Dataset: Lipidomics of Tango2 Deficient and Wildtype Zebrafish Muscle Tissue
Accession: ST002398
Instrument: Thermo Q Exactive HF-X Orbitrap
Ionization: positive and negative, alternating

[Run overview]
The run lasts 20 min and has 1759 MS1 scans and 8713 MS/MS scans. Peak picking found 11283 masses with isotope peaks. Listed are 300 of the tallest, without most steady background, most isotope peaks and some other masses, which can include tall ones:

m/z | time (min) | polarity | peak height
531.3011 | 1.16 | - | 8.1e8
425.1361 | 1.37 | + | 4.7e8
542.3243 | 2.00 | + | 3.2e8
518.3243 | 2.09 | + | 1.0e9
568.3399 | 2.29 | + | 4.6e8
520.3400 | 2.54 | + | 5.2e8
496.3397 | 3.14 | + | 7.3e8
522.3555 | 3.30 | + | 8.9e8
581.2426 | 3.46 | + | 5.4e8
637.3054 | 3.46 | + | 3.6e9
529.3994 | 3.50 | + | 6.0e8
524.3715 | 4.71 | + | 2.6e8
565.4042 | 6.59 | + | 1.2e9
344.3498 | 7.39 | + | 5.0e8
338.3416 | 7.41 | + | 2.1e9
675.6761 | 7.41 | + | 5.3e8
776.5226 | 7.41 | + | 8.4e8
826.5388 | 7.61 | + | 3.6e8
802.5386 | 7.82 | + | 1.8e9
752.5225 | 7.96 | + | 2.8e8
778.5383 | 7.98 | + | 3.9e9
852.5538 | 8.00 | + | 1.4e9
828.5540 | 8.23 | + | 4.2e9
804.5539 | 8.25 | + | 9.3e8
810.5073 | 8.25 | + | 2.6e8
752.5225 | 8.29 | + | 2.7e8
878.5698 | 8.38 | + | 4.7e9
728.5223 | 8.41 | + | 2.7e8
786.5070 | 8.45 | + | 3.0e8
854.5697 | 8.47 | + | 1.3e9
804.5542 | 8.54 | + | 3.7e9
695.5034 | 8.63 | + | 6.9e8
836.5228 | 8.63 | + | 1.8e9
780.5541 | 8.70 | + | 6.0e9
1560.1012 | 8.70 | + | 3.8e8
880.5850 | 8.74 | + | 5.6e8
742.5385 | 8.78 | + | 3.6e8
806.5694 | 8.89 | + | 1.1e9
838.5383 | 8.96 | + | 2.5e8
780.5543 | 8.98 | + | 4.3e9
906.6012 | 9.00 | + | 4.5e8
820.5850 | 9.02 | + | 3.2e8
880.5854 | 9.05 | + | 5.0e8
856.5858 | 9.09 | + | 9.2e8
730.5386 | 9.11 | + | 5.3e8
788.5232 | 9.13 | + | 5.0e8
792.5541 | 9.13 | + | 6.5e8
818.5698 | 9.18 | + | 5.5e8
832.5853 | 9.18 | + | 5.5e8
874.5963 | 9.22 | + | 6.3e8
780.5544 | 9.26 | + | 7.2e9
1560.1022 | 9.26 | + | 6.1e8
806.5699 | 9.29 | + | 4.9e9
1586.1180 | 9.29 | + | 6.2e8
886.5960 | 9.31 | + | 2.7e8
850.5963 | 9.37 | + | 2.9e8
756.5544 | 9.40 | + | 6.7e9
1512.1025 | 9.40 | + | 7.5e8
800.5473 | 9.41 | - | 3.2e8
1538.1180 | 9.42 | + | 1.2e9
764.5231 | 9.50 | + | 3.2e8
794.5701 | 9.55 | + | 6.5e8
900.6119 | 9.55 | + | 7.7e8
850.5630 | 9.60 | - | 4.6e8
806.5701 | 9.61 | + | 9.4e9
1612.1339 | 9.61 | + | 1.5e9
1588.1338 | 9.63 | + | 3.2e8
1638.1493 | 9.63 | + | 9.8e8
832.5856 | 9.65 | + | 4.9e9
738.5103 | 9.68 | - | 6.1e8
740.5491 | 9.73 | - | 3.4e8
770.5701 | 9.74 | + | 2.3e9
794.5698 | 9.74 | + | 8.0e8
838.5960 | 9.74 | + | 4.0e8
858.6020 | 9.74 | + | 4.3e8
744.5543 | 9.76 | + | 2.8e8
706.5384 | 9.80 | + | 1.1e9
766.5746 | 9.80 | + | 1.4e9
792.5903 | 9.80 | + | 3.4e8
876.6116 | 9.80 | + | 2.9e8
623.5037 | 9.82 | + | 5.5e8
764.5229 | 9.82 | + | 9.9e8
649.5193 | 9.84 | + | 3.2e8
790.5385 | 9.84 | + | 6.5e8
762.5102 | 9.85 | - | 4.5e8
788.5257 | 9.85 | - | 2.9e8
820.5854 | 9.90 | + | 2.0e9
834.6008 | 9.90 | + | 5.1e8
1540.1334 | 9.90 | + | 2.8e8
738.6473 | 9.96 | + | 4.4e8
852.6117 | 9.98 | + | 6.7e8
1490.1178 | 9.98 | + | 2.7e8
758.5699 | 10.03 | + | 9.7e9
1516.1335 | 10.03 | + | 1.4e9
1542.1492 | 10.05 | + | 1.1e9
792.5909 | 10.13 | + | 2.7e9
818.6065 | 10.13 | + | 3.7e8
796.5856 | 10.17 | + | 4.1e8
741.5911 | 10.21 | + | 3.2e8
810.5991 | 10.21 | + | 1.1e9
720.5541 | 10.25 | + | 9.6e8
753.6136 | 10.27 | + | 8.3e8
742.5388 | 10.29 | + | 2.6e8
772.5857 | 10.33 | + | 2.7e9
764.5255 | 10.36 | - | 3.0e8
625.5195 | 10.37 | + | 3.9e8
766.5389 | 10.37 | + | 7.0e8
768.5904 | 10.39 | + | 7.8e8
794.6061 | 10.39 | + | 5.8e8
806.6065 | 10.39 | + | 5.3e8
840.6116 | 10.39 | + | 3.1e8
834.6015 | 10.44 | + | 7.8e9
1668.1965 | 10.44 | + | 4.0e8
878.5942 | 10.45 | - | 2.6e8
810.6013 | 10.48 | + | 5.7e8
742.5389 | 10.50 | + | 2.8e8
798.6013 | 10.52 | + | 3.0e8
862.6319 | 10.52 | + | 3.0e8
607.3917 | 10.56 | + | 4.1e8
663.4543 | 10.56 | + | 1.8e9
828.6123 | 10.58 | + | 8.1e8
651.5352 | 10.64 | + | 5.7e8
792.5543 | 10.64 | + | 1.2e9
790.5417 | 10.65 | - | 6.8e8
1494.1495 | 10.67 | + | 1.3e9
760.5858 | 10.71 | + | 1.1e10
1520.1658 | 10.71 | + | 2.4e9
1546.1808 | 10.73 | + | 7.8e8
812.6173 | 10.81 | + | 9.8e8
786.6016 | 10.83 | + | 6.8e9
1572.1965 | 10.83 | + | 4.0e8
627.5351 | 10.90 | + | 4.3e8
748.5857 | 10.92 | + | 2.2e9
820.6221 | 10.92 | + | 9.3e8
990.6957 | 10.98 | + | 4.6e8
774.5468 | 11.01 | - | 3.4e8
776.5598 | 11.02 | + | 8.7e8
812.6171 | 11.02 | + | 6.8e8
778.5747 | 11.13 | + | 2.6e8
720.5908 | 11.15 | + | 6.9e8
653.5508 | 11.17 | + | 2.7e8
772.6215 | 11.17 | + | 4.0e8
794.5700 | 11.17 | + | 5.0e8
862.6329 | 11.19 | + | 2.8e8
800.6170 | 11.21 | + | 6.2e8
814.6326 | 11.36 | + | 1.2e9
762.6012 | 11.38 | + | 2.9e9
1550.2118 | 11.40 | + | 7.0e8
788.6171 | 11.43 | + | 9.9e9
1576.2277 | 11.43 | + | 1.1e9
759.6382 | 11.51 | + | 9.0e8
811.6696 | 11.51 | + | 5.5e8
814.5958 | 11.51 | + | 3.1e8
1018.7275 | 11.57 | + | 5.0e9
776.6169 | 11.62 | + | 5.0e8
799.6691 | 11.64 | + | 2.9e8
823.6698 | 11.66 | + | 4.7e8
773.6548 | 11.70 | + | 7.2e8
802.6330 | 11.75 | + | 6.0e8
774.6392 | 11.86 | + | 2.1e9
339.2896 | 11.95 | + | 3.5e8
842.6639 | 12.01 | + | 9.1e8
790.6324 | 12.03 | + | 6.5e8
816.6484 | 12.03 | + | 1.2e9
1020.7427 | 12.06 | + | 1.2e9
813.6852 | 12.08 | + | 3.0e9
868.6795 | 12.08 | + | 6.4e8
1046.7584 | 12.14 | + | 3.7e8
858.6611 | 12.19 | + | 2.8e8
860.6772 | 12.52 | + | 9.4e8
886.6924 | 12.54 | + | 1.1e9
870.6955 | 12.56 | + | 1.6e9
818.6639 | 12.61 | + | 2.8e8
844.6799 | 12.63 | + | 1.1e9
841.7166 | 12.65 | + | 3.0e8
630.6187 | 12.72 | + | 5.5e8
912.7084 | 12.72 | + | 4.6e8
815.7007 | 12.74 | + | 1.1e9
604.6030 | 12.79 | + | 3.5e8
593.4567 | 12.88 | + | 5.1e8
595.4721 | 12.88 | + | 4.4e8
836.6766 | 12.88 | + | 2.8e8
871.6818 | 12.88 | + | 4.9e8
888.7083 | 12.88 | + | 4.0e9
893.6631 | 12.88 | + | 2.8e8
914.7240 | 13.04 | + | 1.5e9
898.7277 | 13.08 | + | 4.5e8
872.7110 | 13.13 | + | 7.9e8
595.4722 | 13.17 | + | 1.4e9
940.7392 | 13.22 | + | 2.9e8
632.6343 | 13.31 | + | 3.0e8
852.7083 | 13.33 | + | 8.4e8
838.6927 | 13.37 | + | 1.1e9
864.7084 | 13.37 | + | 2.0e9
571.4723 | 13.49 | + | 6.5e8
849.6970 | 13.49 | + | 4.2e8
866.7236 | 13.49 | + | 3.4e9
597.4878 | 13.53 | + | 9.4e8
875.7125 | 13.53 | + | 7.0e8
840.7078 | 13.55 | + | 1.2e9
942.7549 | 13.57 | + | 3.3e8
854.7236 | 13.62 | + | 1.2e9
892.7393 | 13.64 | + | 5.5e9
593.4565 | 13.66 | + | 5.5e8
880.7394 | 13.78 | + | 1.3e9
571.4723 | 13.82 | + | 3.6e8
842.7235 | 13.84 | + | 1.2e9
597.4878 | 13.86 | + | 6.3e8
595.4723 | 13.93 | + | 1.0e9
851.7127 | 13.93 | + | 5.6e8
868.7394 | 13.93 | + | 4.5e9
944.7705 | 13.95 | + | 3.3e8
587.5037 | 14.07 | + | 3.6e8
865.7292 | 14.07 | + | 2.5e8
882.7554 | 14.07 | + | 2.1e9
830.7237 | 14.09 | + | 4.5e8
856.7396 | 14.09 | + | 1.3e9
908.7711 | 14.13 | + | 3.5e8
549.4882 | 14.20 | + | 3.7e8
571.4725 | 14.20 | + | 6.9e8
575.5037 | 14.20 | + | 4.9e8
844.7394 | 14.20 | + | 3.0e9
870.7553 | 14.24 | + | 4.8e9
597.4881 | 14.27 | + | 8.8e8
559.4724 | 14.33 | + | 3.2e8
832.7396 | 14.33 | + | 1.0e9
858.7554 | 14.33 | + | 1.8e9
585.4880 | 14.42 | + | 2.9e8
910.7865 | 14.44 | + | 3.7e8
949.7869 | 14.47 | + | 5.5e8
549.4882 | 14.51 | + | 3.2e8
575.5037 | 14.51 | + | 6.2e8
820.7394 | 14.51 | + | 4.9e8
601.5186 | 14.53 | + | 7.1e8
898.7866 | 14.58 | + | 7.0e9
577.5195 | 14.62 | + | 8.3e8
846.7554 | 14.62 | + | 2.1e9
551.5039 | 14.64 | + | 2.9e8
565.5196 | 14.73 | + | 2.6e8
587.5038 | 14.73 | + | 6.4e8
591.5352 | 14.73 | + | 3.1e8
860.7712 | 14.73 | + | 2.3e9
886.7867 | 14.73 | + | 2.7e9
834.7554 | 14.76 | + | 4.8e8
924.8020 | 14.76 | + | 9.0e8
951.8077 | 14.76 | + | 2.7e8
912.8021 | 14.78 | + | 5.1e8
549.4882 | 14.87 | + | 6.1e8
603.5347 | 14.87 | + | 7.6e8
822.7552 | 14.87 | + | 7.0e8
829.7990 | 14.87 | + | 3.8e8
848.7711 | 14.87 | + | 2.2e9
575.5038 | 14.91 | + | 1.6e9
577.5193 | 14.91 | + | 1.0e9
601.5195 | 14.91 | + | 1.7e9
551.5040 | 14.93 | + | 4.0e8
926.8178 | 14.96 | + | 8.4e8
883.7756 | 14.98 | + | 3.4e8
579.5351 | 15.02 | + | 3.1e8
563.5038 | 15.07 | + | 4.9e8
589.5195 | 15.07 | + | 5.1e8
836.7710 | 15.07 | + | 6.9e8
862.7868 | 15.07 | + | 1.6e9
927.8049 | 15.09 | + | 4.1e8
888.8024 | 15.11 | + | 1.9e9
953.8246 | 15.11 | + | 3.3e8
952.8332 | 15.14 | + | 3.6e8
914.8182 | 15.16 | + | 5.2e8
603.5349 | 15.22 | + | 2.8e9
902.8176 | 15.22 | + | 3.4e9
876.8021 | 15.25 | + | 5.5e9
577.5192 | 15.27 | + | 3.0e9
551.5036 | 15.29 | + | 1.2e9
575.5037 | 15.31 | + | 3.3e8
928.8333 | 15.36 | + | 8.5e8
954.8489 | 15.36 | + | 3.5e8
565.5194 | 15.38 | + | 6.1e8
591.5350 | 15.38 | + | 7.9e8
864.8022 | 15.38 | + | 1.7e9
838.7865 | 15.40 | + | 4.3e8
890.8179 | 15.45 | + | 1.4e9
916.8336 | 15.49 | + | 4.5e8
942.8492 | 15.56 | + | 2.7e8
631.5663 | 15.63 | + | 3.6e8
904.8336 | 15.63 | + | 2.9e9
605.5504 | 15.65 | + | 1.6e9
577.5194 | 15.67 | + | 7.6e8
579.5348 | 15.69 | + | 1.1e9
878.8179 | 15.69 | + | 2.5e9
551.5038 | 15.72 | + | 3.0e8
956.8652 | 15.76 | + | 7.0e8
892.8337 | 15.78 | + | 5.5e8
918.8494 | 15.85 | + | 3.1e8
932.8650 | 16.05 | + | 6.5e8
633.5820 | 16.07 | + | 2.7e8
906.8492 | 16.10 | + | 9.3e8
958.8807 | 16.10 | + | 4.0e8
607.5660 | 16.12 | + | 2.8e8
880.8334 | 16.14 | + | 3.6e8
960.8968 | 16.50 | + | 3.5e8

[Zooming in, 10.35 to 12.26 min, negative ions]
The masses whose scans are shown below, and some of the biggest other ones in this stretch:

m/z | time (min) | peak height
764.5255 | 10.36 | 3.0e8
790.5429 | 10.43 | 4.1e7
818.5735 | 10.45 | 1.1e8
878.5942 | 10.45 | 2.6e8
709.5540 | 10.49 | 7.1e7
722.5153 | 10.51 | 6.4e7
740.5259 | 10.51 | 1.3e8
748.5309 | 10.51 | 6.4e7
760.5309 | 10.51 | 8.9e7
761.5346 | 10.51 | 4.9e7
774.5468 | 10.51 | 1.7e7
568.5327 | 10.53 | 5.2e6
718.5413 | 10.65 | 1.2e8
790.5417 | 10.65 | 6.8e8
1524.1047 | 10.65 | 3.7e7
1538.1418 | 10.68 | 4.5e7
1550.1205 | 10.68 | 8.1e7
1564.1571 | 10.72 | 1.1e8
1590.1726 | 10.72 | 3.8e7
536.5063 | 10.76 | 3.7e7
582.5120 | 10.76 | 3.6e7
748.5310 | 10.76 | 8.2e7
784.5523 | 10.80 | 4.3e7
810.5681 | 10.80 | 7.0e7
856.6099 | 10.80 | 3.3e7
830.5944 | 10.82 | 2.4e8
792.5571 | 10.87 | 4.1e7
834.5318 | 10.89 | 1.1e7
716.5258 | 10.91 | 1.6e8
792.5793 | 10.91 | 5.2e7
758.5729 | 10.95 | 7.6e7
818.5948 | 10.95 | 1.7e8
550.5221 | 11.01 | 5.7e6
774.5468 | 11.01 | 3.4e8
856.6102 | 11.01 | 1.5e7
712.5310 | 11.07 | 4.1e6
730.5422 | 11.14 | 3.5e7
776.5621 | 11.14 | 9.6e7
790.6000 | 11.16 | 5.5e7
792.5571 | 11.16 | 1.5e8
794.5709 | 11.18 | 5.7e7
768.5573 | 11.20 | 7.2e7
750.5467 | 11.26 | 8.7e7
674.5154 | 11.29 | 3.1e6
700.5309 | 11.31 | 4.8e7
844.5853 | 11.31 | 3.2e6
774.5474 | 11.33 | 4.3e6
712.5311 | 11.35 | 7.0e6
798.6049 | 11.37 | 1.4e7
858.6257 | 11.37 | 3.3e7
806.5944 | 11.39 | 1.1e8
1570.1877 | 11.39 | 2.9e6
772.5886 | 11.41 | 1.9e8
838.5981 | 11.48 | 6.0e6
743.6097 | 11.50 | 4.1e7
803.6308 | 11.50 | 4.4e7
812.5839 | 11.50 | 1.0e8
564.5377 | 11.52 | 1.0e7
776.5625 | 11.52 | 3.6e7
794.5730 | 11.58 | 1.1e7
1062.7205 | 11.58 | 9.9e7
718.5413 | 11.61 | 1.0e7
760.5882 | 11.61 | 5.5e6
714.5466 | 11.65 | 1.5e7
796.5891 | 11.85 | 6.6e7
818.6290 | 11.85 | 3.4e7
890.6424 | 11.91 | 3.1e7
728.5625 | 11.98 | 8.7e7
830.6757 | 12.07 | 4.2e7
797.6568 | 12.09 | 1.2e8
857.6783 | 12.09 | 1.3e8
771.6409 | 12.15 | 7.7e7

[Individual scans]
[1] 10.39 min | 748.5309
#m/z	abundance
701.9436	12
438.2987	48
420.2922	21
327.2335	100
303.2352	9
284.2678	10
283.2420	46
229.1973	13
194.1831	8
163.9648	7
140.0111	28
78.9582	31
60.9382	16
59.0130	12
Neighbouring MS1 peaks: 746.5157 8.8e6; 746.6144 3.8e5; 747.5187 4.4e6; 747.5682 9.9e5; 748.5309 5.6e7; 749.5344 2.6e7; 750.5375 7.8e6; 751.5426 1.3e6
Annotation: Composition C43H75NO7P-; not identified further. A better scan would help confirm this.

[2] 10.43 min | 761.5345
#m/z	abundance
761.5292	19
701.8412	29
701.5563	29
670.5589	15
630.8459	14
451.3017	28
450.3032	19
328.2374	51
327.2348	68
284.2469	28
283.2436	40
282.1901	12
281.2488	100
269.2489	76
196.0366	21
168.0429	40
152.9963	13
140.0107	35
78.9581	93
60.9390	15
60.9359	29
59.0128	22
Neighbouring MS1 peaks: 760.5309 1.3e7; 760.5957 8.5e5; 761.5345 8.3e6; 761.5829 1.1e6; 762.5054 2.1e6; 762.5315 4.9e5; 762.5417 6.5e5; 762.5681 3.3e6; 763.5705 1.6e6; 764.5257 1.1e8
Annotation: PG 17:0_18:1, C41H79O10P, [M-H]-; phosphatidylglycerol (or its isomer BMP) by its class-specific fragments. Double-bond positions are not determined.
Peak formulas, by exact mass:
- 152.9963 = C3H6O5P-
- 168.0429 = C8H8O4-•
- 269.2489 = C17H33O2-
- 281.2488 = C18H33O2-
- 283.2436 = C21H31-
- 327.2348 = C22H31O2-
- 761.5292 = precursor

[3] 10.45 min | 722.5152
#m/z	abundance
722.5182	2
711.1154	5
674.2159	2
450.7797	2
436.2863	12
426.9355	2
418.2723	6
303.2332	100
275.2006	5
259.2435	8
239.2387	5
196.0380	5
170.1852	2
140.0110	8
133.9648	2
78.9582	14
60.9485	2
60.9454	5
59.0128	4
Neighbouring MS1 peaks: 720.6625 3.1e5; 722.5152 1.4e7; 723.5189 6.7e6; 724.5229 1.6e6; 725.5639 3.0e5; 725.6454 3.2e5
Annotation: C41H73NO7P-; most likely C41H74NO7P as [M-H]-. No structure assigned. (p = 0.99). Class: Glycerophospholipids.
Peak formulas, by exact mass:
- 196.0380 = C5H11NO5P-
- 239.2387 = C16H31O-
- 259.2435 = C19H31-
- 303.2332 = C20H31O2-
- 436.2863 = C21H43NO6P-
- 722.5182 = precursor

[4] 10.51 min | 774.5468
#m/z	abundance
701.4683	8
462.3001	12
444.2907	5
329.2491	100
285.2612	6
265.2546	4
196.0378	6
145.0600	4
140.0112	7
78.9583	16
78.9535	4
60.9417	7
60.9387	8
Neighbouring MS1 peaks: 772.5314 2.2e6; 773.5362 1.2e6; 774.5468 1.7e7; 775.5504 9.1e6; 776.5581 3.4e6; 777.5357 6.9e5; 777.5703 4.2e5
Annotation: Tentatively the lipid PE O-40:7 (C45H78NO7P, [M-H]-). (p = 0.53).
Peak formulas, by exact mass:
- 265.2546 = C18H33O-
- 285.2612 = C21H33-
- 329.2491 = C22H33O2-
- 444.2907 = C23H43NO5P-
- 462.3001 = C23H45NO6P-

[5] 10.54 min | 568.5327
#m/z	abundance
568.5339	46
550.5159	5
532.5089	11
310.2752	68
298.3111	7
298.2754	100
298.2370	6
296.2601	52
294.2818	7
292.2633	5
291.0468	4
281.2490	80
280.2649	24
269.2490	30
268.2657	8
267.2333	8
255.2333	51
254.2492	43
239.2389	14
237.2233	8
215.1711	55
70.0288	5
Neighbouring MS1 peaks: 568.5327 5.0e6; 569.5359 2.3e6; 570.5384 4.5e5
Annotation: C35H70NO4-; most likely C35H71NO4 as [M-H]-. No structure assigned. (p = 0.96). Class: Sphingolipids.
Peak formulas, by exact mass:
- 237.2233 = C16H29O-
- 239.2389 = C16H31O-
- 254.2492 = C16H32NO-
- 255.2333 = C16H31O2-
- 267.2333 = C17H31O2-
- 268.2657 = C17H34NO-
- 269.2490 = C17H33O2-
- 280.2649 = C18H34NO-
- 281.2490 = C18H33O2-
- 294.2818 = C19H36NO-
- 296.2601 = C18H34NO2-
- 298.2754 = C18H36NO2-
- 310.2752 = C19H36NO2-
- 568.5339 = precursor

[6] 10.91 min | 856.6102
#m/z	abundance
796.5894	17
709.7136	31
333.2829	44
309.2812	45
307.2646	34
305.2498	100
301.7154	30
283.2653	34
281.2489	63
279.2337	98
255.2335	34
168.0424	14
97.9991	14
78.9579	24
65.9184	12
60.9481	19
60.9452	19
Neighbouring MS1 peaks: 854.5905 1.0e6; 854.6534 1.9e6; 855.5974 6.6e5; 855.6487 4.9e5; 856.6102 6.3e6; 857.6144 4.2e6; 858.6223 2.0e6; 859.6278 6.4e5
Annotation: Lipid: PC 38:3 (C46H86NO8P, [M+HCOO]-).
Peak formulas, by exact mass:
- 255.2335 = C16H31O2-
- 279.2337 = C18H31O2-
- 281.2489 = C18H33O2-
- 283.2653 = C18H35O2-
- 305.2498 = C20H33O2-
- 307.2646 = C20H35O2-
- 309.2812 = C20H37O2-
- 796.5894 = C45H83NO8P- (C2H4O2 lost)

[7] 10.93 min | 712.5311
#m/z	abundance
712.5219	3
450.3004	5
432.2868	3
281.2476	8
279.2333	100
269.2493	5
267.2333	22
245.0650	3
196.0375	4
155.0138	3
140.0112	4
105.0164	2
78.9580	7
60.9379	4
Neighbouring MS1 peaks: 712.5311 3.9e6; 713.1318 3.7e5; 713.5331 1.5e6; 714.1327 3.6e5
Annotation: Ion formula probably C40H75NO7P-.
Peak formulas, by exact mass:
- 267.2333 = C17H31O2-
- 269.2493 = C17H33O2-
- 279.2333 = C18H31O2-
- 450.3004 = C22H45NO6P-

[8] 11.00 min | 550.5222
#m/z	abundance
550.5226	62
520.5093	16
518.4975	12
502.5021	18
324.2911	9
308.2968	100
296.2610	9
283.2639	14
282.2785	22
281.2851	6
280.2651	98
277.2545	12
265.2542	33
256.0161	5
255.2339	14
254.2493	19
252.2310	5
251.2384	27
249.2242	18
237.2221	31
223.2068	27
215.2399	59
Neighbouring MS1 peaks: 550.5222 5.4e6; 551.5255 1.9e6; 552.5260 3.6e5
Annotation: C35H68NO3-; most likely C35H69NO3 as [M-H]-. No structure assigned. (p = 0.98). Class: Sphingolipids.
Peak formulas, by exact mass:
- 215.2399 = C14H31O-
- 223.2068 = C15H27O-
- 249.2242 = C17H29O-
- 251.2384 = C17H31O-
- 254.2493 = C16H32NO-
- 255.2339 = C16H31O2-
- 265.2542 = C18H33O-
- 277.2545 = C19H33O-
- 280.2651 = C18H34NO-
- 281.2851 = C19H37O-
- 296.2610 = C18H34NO2-
- 308.2968 = C20H38NO-
- 324.2911 = C20H38NO2-
- 502.5021 = C34H64NO- (CH4O2 lost)
- 518.4975 = C34H64NO2- (CH4O lost)
- 550.5226 = precursor

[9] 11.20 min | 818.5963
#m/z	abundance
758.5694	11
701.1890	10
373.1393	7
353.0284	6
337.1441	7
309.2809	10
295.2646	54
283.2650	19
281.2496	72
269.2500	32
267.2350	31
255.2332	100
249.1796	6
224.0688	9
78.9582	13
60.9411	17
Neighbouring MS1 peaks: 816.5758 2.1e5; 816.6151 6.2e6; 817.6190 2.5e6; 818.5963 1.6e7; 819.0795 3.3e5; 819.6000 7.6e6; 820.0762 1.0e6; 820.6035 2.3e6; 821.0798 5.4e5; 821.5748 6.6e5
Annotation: Fragments are those of a phosphatidylcholine. Mass fits PC 35:1, C43H84NO8P, as [M+HCOO]-.
Peak formulas, by exact mass:
- 255.2332 = C16H31O2-
- 267.2350 = C17H31O2-
- 269.2500 = C17H33O2-
- 281.2496 = C18H33O2-
- 283.2650 = C18H35O2-
- 295.2646 = C19H35O2-
- 309.2809 = C20H37O2-
- 337.1441 = C14H26O7P-

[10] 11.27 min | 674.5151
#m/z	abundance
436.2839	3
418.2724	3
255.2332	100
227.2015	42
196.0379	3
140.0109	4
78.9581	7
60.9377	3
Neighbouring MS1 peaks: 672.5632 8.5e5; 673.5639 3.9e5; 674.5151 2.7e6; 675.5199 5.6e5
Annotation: C37H73NO7P-; most likely C37H74NO7P as [M-H]-. No structure assigned. (p = 0.93). Class: Glycerophospholipids.
Peak formulas, by exact mass:
- 255.2332 = C16H31O2-

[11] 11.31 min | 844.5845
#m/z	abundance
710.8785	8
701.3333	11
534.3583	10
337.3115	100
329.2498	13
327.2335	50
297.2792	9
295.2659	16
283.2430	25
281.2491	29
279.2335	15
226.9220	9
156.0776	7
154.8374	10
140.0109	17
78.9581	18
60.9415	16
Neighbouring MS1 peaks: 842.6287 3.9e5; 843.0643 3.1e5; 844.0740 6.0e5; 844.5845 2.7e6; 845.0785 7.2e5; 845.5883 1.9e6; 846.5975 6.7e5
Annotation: Tentatively the lipid PE 44:7 (C49H84NO8P, [M-H]-). (p = 0.70).
Peak formulas, by exact mass:
- 279.2335 = C18H31O2-
- 281.2491 = C18H33O2-
- 295.2659 = C19H35O2-
- 327.2335 = C22H31O2-
- 329.2498 = C22H33O2-
- 337.3115 = C22H41O2-
- 534.3583 = C27H53NO7P-

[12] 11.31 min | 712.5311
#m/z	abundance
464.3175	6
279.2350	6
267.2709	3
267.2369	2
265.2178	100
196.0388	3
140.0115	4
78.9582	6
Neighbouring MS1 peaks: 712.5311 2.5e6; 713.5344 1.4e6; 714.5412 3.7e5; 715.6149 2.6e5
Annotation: Ion formula probably C40H75NO7P-.
Peak formulas, by exact mass:
- 140.0115 = C2H7NO4P-
- 265.2178 = C17H29O2-
- 279.2350 = C18H31O2-
- 464.3175 = C23H47NO6P-

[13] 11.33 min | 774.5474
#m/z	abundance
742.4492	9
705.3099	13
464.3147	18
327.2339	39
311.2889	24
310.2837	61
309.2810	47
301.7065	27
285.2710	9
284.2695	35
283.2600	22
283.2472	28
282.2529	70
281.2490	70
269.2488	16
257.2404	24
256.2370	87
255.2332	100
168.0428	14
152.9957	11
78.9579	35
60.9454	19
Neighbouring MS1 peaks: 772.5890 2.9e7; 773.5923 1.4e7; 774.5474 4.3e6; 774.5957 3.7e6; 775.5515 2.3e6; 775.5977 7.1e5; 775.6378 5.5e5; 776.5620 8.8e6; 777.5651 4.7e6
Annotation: Ion formula probably C45H77NO7P-.

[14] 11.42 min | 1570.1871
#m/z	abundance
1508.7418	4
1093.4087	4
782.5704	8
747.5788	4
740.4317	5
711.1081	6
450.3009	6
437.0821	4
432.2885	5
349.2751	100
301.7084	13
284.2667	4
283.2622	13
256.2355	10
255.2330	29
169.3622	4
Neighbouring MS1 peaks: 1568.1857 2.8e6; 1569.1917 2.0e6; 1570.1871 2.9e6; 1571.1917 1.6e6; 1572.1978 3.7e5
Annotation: Tentatively the lipid PC 36:2 (C44H84NO8P, [2M-H]-). Another ion of the same compound would help confirm this. (p = 0.64).
Peak formulas, by exact mass:
- 255.2330 = C16H31O2-
- 349.2751 = C22H37O3-
- 432.2885 = C22H43NO5P-
- 450.3009 = C22H45NO6P-

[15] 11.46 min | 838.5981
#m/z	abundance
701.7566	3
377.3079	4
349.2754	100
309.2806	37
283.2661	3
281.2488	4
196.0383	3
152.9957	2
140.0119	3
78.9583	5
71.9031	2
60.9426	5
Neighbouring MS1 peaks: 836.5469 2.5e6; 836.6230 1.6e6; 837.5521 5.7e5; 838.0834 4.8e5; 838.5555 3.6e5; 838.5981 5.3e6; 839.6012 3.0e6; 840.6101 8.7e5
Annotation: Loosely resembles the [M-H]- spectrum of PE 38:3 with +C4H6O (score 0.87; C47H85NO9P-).

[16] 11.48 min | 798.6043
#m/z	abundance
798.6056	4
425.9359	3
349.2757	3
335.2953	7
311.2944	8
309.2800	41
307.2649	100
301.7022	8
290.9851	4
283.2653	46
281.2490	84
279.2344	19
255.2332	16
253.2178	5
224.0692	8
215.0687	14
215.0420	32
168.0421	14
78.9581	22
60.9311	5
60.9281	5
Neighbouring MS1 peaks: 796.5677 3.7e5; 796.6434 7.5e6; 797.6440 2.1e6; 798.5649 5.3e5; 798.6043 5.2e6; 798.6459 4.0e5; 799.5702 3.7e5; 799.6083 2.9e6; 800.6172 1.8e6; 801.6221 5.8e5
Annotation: C45H85NO8P-; most likely C45H86NO8P as [M-H]-. No structure assigned. (p = 0.95). Class: Glycerophospholipids.
Peak formulas, by exact mass:
- 253.2178 = C16H29O2-
- 255.2332 = C16H31O2-
- 279.2344 = C18H31O2-
- 281.2490 = C18H33O2-
- 283.2653 = C18H35O2-
- 307.2649 = C20H35O2-
- 309.2800 = C20H37O2-
- 798.6056 = precursor
Chance of each structure for C45H86NO8P [M-H]-:
- CCCCCC=CCC=CCCCCCCCCCC(=O)OC(COC(=O)CCCCCCCCCCCCCCCCC)COP(=O)(O)OCCN(C)C: 18%
- CCCCCC=CCC=CCCCCCCCCCC(=O)OCC(COP(=O)(O)OCCN(C)C)OC(=O)CCCCCCCCCCCCCCCCC: 11%
- none of these: 71%

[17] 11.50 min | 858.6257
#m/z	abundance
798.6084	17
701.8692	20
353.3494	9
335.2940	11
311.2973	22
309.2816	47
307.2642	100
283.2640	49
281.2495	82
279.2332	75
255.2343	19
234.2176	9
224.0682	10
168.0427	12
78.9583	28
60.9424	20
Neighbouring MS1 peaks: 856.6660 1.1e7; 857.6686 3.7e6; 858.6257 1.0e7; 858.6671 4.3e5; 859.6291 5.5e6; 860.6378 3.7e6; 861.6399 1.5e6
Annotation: Level 3: PC 38:2 | C46H88NO8P | [M+HCOO]-.
Peak formulas, by exact mass:
- 168.0427 = C8H8O4-•
- 255.2343 = C16H31O2-
- 279.2332 = C18H31O2-
- 281.2495 = C18H33O2-
- 307.2642 = C20H35O2-
- 309.2816 = C20H37O2-
- 311.2973 = C20H39O2-
- 798.6084 = C45H85NO8P- (C2H4O2 lost)

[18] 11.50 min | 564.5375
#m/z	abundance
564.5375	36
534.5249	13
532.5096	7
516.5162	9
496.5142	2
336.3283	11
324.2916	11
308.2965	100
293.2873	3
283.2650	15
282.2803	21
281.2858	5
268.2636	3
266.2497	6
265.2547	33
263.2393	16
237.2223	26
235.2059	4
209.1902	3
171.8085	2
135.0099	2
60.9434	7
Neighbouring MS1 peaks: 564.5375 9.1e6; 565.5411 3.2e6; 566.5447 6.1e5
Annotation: C36H71NO3, seen as [M-H]-: Cer 36:1;O2. Class: ceramide.
Peak formulas, by exact mass:
- 263.2393 = C18H31O-
- 265.2547 = C18H33O-
- 282.2803 = C18H36NO-
- 283.2650 = C18H35O2-
- 308.2965 = C20H38NO-
- 324.2916 = C20H38NO2-
- 564.5375 = precursor

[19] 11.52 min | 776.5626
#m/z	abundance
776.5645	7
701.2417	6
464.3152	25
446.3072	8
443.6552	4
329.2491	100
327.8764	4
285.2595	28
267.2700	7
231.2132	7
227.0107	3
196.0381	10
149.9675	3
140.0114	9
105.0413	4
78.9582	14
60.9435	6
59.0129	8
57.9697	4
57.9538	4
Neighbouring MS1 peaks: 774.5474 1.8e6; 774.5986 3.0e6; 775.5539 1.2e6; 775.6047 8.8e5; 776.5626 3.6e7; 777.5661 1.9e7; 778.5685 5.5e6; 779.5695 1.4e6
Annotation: C45H79NO7P-; most likely C45H80NO7P as [M-H]-. No structure assigned. (p = 0.98). Class: Glycerophospholipids.
Peak formulas, by exact mass:
- 140.0114 = C2H7NO4P-
- 196.0381 = C5H11NO5P-
- 231.2132 = C17H27-
- 267.2700 = C18H35O-
- 285.2595 = C21H33-
- 329.2491 = C22H33O2-
- 446.3072 = C23H45NO5P-
- 464.3152 = C23H47NO6P-
- 776.5645 = precursor

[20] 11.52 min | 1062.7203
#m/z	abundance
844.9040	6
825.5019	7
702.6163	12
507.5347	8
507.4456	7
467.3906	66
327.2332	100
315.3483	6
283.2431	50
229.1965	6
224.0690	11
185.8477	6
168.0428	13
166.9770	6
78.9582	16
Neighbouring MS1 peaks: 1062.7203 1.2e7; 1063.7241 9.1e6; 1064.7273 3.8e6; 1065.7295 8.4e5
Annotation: [M+HCOO]- of PC 54:12, C62H100NO8P. (p = 0.91).
Peak formulas, by exact mass:
- 168.0428 = C8H8O4-•
- 224.0690 = C11H12O5-•
- 229.1965 = C17H25-
- 507.4456 = C32H59O4-

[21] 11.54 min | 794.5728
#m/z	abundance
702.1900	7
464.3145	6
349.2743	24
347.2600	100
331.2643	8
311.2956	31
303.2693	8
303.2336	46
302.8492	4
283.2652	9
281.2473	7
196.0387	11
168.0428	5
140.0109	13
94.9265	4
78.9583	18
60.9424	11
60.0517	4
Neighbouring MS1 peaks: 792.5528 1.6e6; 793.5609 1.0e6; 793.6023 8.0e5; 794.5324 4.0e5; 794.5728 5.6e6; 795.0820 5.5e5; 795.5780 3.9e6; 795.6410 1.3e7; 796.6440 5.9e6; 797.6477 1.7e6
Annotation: Level 3: PE 20:0_20:4 | C45H82NO8P | [M-H]-.
Peak formulas, by exact mass:
- 196.0387 = C5H11NO5P-
- 283.2652 = C18H35O2-
- 303.2336 = C20H31O2-
- 303.2693 = C21H35O-
- 311.2956 = C20H39O2-
- 331.2643 = C22H35O2-
- 347.2600 = C22H35O3-

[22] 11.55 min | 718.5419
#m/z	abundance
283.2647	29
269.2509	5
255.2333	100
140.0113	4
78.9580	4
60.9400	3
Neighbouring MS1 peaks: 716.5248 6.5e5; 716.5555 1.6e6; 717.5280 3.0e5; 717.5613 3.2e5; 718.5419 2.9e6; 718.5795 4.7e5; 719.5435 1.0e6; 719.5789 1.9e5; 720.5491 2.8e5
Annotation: Fragments are those of a phosphatidylethanolamine. Mass fits PE 16:0_18:0, C39H78NO8P, as [M-H]-.
Peak formulas, by exact mass:
- 255.2333 = C16H31O2-
- 269.2509 = C17H33O2-
- 283.2647 = C18H35O2-

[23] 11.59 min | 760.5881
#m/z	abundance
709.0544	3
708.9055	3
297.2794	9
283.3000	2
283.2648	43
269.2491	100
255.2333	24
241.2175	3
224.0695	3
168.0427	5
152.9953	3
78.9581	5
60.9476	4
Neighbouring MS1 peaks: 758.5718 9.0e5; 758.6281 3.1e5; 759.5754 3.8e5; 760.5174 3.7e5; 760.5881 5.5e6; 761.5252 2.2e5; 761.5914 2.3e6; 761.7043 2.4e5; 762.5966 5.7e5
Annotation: C42H83NO8P-; most likely C42H84NO8P as [M-H]-. No structure assigned. (p = 0.92). Class: Glycerophospholipids.
Peak formulas, by exact mass:
- 255.2333 = C16H31O2-
- 269.2491 = C17H33O2-
- 283.2648 = C18H35O2-

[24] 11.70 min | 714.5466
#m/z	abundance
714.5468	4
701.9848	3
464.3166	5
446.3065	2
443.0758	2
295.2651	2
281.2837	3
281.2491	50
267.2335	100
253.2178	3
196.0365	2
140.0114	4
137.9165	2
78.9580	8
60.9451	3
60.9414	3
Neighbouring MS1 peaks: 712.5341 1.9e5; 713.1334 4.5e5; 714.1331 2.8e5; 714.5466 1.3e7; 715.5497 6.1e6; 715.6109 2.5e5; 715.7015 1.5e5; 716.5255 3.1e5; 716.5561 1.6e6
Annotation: C40H77NO7P-; most likely C40H78NO7P as [M-H]-. No structure assigned. (p = 0.98). Class: Glycerophospholipids.
Peak formulas, by exact mass:
- 267.2335 = C17H31O2-
- 281.2491 = C18H33O2-
- 464.3166 = C23H47NO6P-
- 714.5468 = precursor

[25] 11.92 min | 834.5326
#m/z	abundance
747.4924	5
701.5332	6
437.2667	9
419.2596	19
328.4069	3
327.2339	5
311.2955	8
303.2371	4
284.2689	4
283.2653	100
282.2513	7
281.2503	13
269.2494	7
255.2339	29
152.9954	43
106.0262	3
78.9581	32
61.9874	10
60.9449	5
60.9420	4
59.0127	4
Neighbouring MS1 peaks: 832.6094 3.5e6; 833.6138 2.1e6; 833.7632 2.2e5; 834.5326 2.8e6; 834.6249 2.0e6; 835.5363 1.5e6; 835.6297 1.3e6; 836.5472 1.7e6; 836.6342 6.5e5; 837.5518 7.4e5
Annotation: [M-H]- of PS 40:6, C46H78NO10P. (p = 0.94).
Peak formulas, by exact mass:
- 255.2339 = C16H31O2-
- 269.2494 = C17H33O2-
- 281.2503 = C18H33O2-
- 283.2653 = C18H35O2-
- 311.2955 = C20H39O2-
- 327.2339 = C22H31O2-
- 701.5332 = C43H74O5P- (C3H3NO5 lost)

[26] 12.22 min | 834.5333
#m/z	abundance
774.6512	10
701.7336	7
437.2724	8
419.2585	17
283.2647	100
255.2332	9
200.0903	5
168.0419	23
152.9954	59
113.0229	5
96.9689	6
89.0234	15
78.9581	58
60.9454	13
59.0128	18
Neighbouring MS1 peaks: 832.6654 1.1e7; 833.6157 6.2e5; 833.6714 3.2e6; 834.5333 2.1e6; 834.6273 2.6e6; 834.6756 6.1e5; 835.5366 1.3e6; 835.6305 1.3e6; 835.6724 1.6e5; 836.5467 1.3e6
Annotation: C46H77NO10P-; most likely C46H78NO10P as [M-H]-. No structure assigned. The spectrum may be mixed.

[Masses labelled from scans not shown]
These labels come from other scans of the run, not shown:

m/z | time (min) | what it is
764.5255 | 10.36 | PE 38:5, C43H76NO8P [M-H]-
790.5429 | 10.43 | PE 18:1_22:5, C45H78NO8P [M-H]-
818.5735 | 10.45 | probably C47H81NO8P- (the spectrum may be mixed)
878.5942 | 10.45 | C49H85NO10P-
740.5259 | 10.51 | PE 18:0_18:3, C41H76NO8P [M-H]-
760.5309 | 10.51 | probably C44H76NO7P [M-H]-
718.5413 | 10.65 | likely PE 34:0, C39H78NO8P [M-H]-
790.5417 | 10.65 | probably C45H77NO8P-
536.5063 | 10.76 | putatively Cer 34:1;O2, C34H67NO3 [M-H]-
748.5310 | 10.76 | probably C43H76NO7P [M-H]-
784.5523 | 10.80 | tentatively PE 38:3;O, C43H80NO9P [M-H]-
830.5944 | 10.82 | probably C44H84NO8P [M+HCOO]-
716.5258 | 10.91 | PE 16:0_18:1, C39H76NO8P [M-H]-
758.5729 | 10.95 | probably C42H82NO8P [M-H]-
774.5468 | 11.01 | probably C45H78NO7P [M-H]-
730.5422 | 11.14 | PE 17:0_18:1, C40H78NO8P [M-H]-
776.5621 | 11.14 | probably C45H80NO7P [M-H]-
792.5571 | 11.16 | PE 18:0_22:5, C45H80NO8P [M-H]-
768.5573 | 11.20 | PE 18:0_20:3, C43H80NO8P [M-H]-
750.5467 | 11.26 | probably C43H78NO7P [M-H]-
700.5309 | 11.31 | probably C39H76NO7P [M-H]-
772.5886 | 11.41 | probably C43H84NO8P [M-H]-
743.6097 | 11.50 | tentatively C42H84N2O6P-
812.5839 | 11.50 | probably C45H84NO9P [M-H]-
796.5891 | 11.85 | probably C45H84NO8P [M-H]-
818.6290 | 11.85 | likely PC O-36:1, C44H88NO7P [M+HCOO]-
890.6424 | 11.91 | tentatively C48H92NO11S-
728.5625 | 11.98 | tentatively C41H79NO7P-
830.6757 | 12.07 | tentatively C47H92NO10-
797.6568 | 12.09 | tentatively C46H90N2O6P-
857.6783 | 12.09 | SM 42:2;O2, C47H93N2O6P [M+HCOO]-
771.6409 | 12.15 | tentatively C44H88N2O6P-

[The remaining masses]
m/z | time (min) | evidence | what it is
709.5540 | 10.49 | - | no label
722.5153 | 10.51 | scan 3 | probably C41H74NO7P [M-H]-
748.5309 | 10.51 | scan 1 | probably C43H75NO7P-
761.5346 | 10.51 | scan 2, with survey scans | probably an isotope peak of 760.5309, and not the ion that its scan alone suggests
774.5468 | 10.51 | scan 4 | tentatively PE O-40:7, C45H78NO7P [M-H]-
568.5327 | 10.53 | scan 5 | probably C35H71NO4 [M-H]-
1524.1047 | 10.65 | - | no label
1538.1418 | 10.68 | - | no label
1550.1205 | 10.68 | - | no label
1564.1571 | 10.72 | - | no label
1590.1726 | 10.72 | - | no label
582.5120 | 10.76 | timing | probably [M+HCOO]- of the molecule that gives 536.5063 (putatively Cer 34:1;O2)
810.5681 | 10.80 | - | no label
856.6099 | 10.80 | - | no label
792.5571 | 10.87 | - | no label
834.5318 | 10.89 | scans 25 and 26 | PS 40:6, C46H78NO10P [M-H]-
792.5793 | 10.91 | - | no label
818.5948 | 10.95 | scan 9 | PC 35:1, C43H84NO8P [M+HCOO]-
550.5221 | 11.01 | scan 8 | probably C35H69NO3 [M-H]-
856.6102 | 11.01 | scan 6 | PC 38:3, C46H86NO8P [M+HCOO]-
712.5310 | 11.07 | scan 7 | tentatively C40H75NO7P-
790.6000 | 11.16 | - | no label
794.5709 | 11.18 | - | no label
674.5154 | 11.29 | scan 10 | probably C37H74NO7P [M-H]-
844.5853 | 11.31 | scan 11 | tentatively PE 44:7, C49H84NO8P [M-H]-
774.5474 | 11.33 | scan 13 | tentatively C45H77NO7P-
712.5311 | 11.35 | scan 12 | tentatively C40H75NO7P-
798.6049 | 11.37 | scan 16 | probably C45H86NO8P [M-H]-
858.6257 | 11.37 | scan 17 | PC 38:2, C46H88NO8P [M+HCOO]-
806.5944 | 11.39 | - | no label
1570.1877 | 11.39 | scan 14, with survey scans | probably an isotope peak of 1568.1890, and not the ion that its scan alone suggests
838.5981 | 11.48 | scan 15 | no label
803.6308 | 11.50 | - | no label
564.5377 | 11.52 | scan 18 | putatively Cer 36:1;O2, C36H71NO3 [M-H]-
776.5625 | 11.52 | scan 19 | probably C45H80NO7P [M-H]-
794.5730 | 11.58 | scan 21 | PE 20:0_20:4, C45H82NO8P [M-H]-
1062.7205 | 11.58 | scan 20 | PC 54:12, C62H100NO8P [M+HCOO]-
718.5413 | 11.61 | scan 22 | PE 16:0_18:0, C39H78NO8P [M-H]-
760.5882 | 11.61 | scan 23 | probably C42H84NO8P [M-H]-
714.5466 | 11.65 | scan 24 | probably C40H78NO7P [M-H]-

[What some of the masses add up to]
- At 10.76 min, 2 masses probably come from one molecule, putatively Cer 34:1;O2 (C34H67NO3): 536.5063 [M-H]- and 582.5120 [M+HCOO]-.